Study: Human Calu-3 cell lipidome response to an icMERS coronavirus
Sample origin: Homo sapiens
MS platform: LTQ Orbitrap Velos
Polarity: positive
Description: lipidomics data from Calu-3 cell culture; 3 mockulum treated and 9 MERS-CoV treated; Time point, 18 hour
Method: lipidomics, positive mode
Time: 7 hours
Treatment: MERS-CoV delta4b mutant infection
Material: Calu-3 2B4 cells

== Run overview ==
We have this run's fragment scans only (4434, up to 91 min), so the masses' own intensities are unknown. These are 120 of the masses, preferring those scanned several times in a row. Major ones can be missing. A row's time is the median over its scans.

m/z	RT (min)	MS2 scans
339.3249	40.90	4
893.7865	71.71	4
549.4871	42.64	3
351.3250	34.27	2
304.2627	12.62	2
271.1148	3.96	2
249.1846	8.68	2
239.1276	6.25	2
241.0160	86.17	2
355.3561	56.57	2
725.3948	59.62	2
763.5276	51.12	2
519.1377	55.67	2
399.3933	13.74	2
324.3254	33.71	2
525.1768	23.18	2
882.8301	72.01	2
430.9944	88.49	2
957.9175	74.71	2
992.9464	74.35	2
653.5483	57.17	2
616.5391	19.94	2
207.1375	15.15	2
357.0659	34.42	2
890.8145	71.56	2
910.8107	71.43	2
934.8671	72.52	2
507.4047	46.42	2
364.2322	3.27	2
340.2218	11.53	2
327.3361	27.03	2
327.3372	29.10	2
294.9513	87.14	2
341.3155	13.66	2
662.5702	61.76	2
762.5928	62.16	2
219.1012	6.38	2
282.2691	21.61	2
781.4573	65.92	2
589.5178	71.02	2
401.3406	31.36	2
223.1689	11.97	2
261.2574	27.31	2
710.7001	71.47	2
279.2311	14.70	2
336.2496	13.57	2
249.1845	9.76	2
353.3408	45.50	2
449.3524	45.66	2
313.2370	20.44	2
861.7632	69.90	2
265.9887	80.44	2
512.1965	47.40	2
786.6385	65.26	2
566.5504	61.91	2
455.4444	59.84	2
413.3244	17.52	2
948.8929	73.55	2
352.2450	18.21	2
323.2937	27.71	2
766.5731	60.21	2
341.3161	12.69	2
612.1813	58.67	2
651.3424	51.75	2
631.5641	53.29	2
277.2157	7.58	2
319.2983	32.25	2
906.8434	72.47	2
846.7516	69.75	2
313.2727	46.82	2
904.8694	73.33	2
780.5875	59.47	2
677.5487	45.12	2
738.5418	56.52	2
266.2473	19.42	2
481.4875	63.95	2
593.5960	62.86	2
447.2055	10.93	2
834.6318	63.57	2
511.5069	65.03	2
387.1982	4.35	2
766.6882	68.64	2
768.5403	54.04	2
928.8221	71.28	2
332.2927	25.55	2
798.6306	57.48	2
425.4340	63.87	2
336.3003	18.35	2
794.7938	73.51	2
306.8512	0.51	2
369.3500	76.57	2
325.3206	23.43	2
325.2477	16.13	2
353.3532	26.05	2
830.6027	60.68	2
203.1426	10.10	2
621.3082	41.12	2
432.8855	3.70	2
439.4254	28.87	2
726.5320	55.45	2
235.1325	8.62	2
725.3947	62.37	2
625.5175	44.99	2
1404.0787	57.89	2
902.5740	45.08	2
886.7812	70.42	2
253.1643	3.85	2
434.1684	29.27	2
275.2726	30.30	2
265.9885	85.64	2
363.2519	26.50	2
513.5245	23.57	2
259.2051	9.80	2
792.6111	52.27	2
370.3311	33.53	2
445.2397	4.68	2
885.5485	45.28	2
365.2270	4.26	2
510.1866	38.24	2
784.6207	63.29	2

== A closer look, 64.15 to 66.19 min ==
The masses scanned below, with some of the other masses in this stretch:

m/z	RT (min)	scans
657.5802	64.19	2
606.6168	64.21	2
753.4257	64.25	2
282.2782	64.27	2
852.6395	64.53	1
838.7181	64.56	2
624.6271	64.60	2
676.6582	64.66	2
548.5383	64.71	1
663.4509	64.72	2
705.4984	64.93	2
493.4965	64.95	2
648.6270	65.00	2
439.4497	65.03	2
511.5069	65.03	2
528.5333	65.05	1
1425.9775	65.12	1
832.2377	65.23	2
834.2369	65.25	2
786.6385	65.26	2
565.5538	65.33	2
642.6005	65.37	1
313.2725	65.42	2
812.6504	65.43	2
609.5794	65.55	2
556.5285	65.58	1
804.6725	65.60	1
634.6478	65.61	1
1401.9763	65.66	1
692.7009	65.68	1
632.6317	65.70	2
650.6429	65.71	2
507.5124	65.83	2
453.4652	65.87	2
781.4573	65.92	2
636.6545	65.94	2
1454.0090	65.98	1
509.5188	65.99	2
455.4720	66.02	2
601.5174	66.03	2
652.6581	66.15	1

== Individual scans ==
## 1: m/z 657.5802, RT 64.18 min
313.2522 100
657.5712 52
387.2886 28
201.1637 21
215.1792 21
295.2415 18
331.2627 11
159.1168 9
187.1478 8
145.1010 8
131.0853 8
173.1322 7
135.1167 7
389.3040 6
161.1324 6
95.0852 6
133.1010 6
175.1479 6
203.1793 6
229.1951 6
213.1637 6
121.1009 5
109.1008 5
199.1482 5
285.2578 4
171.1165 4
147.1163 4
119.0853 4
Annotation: Ranked ion formulas (unconfirmed): C43H77O4+ 0.88. Top candidate: [M+H]+ of C43H76O4. If C43H77O4+: peaks explained: 389.3040 C25H41O3+, 387.2886 C25H39O3+, 331.2627 C22H35O2+, 313.2522 C22H33O+, 295.2415 C22H31+, 285.2578 C21H33+, 229.1951 C17H25+, 215.1792 C16H23+, 213.1637 C16H21+, 203.1793 C15H23+, 201.1637 C15H21+, 199.1482 C15H19+, 187.1478 C14H19+, 175.1479 C13H19+, 173.1322 C13H17+, 171.1165 C13H15+, 161.1324 C12H17+, 159.1168 C12H15+, 145.1010 C11H13+, 135.1167 C10H15+, 133.1010 C10H13+, 131.0853 C10H11+, 121.1009 C9H13+, 109.1008 C8H13+, 95.0852 C7H11+.

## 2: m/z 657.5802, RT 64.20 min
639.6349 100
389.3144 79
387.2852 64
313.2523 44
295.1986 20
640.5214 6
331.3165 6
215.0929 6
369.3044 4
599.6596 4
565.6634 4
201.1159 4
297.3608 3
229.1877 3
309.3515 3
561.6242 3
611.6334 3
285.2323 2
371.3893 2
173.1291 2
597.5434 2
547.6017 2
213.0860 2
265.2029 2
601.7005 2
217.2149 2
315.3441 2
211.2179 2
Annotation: The ion is C43H77O4+. This scan alone may not settle the call. Much of the strong signal is not assigned to this ion.

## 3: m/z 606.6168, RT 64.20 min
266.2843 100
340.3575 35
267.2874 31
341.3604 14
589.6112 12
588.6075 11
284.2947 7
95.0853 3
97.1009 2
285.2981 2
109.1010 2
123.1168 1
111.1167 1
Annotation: Ion C40H80NO2+, likely [M+H]+ of C40H79NO2; structure open. Estimated probability 0.89.
Peak formulas, by exact mass: 588.6075 = C40H78NO+ (loss of H2O) | 340.3575 = C22H46NO+ | 284.2947 = C18H38NO+ | 266.2843 = C18H36N+

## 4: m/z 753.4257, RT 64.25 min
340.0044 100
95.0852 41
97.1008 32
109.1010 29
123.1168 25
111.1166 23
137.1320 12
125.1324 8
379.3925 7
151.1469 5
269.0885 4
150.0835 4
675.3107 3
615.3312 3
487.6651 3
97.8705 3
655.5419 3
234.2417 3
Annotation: Fragments with one fitting formula: 137.1320 C10H17+, 125.1324 C9H17+, 123.1168 C9H15+, 111.1166 C8H15+, 109.1010 C8H13+, 97.1008 C7H13+, 95.0852 C7H11+.

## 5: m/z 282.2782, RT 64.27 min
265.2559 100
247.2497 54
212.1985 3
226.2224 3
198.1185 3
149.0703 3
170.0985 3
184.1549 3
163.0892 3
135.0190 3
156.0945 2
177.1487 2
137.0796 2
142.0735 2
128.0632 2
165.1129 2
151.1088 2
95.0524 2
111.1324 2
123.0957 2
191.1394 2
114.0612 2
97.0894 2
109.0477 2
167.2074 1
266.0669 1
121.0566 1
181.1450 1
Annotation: Ion formula probably C18H36NO+.

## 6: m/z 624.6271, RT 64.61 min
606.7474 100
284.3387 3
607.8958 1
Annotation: Ion formula probably C40H82NO3+. Much of the strong signal is not assigned to this ion.

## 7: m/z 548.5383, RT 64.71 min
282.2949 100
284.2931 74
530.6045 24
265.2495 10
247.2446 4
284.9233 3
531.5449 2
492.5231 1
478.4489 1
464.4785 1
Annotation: The ion is C36H70NO2+. This scan alone may not settle the call. Much of the strong signal is not assigned to this ion.

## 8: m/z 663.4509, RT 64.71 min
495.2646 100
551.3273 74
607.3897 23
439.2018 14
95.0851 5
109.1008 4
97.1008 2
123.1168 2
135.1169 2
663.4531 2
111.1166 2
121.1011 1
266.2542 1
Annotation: [M+H]+ of C42H63O4P; probably Tris(2,4-di-tert-butylphenyl)phosphate, CC(C)(C)c1ccc(OP(=O)(Oc2ccc(C(C)(C)C)cc2C(C)(C)C)Oc2ccc(C(C)(C)C)cc2C(C)(C)C)c(C(C)(C)C)c1 or a near isomer. Estimated probability 0.75. Likely class: Organic phosphoric acids and derivatives.
Peak formulas, by exact mass: 663.4531 = C42H64O4P+ (precursor) | 607.3897 = C38H56O4P+ (loss of C4H8) | 551.3273 = C34H48O4P+ | 495.2646 = C30H40O4P+ | 439.2018 = C26H32O4P+ | 95.0851 = C7H11+
Possible structures for C42H63O4P [M+H]+ (probability): Tris(2,4-di-tert-butylphenyl)phosphate, CC(C)(C)c1ccc(OP(=O)(Oc2ccc(C(C)(C)C)cc2C(C)(C)C)Oc2ccc(C(C)(C)C)cc2C(C)(C)C)c(C(C)(C)C)c1 0.40 | tris(3,5-ditert-butylphenyl) phosphate, CC(C)(C)c1cc(OP(=O)(Oc2cc(C(C)(C)C)cc(C(C)(C)C)c2)Oc2cc(C(C)(C)C)cc(C(C)(C)C)c2)cc(C(C)(C)C)c1 0.04 | something else 0.56

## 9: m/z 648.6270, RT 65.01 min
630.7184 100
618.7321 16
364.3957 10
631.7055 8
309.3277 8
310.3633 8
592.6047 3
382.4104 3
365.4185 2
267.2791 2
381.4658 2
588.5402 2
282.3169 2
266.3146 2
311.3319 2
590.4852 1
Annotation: The ion is C42H82NO3+. This scan alone may not settle the call. Much of the strong signal is not assigned to this ion.

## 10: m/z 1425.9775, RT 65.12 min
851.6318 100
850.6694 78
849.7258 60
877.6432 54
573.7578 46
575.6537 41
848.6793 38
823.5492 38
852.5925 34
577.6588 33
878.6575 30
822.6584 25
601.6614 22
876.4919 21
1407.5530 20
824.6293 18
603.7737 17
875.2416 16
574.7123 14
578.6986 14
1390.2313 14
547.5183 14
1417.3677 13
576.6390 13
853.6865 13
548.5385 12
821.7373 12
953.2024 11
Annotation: Ion formula probably C79H143O17P2+. Another ion of the same compound would help confirm this. Much of the strong signal is not assigned to this ion.

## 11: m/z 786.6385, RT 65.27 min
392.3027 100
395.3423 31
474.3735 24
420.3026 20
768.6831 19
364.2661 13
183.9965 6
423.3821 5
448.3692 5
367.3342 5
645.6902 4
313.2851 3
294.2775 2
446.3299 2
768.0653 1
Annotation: Ion formula probably C45H89NO7P+. This scan alone may not settle the call.

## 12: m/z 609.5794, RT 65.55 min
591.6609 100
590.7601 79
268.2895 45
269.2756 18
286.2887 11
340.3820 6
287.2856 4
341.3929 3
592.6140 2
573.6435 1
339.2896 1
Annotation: Likely inorganic or metal-containing ion. Estimated probability 0.80.

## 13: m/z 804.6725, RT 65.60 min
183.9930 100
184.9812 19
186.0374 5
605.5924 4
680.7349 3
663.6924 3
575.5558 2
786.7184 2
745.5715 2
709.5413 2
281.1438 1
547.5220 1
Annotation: Ion formula probably C46H93NO7P+. The selected precursor is its M+2 isotope peak.

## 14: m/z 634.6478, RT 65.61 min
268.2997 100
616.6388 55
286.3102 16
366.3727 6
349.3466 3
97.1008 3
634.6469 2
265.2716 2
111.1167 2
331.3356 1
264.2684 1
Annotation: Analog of Cer 42:1;O2; mass difference -15.9949, -O. Formula C42H83NO2, [M+H]+. Most simply one oxygen fewer (a deoxy form), position undetermined. The scaffold is a hypothesis.
Peak formulas, by exact mass: 634.6469 = C42H84NO2+ (precursor) | 616.6388 = C42H82NO+ (loss of H2O) | 366.3727 = C24H48NO+ | 349.3466 = C24H45O+ | 331.3356 = C24H43+ | 286.3102 = C18H40NO+ | 268.2997 = C18H38N+ | 111.1167 = C8H15+ | 97.1008 = C7H13+

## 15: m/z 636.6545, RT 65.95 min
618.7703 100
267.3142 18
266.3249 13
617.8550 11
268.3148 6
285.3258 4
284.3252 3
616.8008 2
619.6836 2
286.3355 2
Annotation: Likely inorganic or metal-containing ion. This scan alone may not settle the call. Estimated probability 0.78.

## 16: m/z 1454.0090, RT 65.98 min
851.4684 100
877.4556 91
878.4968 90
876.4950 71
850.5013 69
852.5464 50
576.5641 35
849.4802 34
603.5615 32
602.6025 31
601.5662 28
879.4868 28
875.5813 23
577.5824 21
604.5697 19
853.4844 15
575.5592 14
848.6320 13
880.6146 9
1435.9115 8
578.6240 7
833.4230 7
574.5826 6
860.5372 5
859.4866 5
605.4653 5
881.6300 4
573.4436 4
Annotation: Ion formula probably C81H147O17P2+. Another ion of the same compound would help confirm this. Much of the strong signal is not assigned to this ion.

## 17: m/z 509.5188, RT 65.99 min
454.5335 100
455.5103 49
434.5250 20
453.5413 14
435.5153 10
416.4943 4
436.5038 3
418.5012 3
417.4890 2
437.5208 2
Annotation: Likely inorganic or metal-containing ion. Estimated probability 0.65.

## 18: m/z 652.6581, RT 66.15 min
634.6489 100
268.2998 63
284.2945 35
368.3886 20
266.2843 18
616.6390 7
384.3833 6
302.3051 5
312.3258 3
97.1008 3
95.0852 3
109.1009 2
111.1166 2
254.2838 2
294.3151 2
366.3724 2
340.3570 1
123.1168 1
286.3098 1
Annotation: Cer 42:0;O2, C42H85NO3, [M+H]+ (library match). Sum composition; the individual chains are not resolved.
Peak formulas, by exact mass: 634.6489 = C42H84NO2+ (loss of H2O) | 616.6390 = C42H82NO+ (loss of 2 H2O) | 368.3886 = C24H50NO+ | 312.3258 = C20H42NO+ | 302.3051 = C18H40NO2+ | 284.2945 = C18H38NO+ | 268.2998 = C18H38N+ | 266.2843 = C18H36N+ | 254.2838 = C17H36N+ | 123.1168 = C9H15+ | 111.1166 = C8H15+ | 109.1009 = C8H13+ | 97.1008 = C7H13+ | 95.0852 = C7H11+

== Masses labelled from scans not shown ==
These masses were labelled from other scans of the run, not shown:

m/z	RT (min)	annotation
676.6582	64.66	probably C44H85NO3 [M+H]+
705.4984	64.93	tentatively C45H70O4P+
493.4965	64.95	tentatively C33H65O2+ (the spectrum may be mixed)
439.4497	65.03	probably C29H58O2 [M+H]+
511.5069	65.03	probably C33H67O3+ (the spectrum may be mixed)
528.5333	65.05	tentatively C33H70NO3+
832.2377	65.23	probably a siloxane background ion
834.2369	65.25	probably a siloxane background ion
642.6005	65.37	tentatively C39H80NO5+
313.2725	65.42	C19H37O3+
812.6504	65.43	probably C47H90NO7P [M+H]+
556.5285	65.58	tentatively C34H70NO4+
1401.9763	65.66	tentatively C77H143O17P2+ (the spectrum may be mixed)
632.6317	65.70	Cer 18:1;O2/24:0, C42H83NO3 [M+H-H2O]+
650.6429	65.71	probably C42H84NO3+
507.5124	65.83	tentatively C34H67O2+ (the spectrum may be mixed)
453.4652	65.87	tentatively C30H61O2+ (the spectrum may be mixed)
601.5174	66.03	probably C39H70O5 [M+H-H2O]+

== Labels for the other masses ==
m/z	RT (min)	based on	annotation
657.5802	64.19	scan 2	probably C43H77O4+ (the spectrum may be mixed)
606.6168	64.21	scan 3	probably C40H79NO2 [M+H]+
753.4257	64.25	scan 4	unassigned
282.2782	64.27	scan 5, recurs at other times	tentatively C18H36NO+ (perhaps background, or a peak's tail)
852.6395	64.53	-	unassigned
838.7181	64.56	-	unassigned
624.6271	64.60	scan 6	tentatively C40H82NO3+ (the spectrum may be mixed)
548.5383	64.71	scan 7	probably C36H70NO2+ (the spectrum may be mixed)
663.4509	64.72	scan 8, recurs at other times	likely Tris(2,4-di-tert-butylphenyl)phosphate or an isomer, C42H63O4P [M+H]+, usually a lab contaminant (perhaps background, or a peak's tail)
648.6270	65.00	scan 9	probably C42H82NO3+ (the spectrum may be mixed)
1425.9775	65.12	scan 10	tentatively C79H143O17P2+ (the spectrum may be mixed)
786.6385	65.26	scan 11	tentatively C45H89NO7P+
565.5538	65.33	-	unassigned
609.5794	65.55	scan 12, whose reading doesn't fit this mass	unassigned
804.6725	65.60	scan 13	perhaps an isotope peak of C46H93NO7P+
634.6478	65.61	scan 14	probably C42H83NO2 [M+H]+
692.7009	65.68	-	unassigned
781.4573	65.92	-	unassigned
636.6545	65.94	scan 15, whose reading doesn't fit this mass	unassigned
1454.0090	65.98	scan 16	tentatively C81H147O17P2+ (the spectrum may be mixed)
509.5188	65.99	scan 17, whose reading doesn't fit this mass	unassigned
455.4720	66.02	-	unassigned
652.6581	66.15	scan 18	putatively Cer 42:0;O2, C42H85NO3 [M+H]+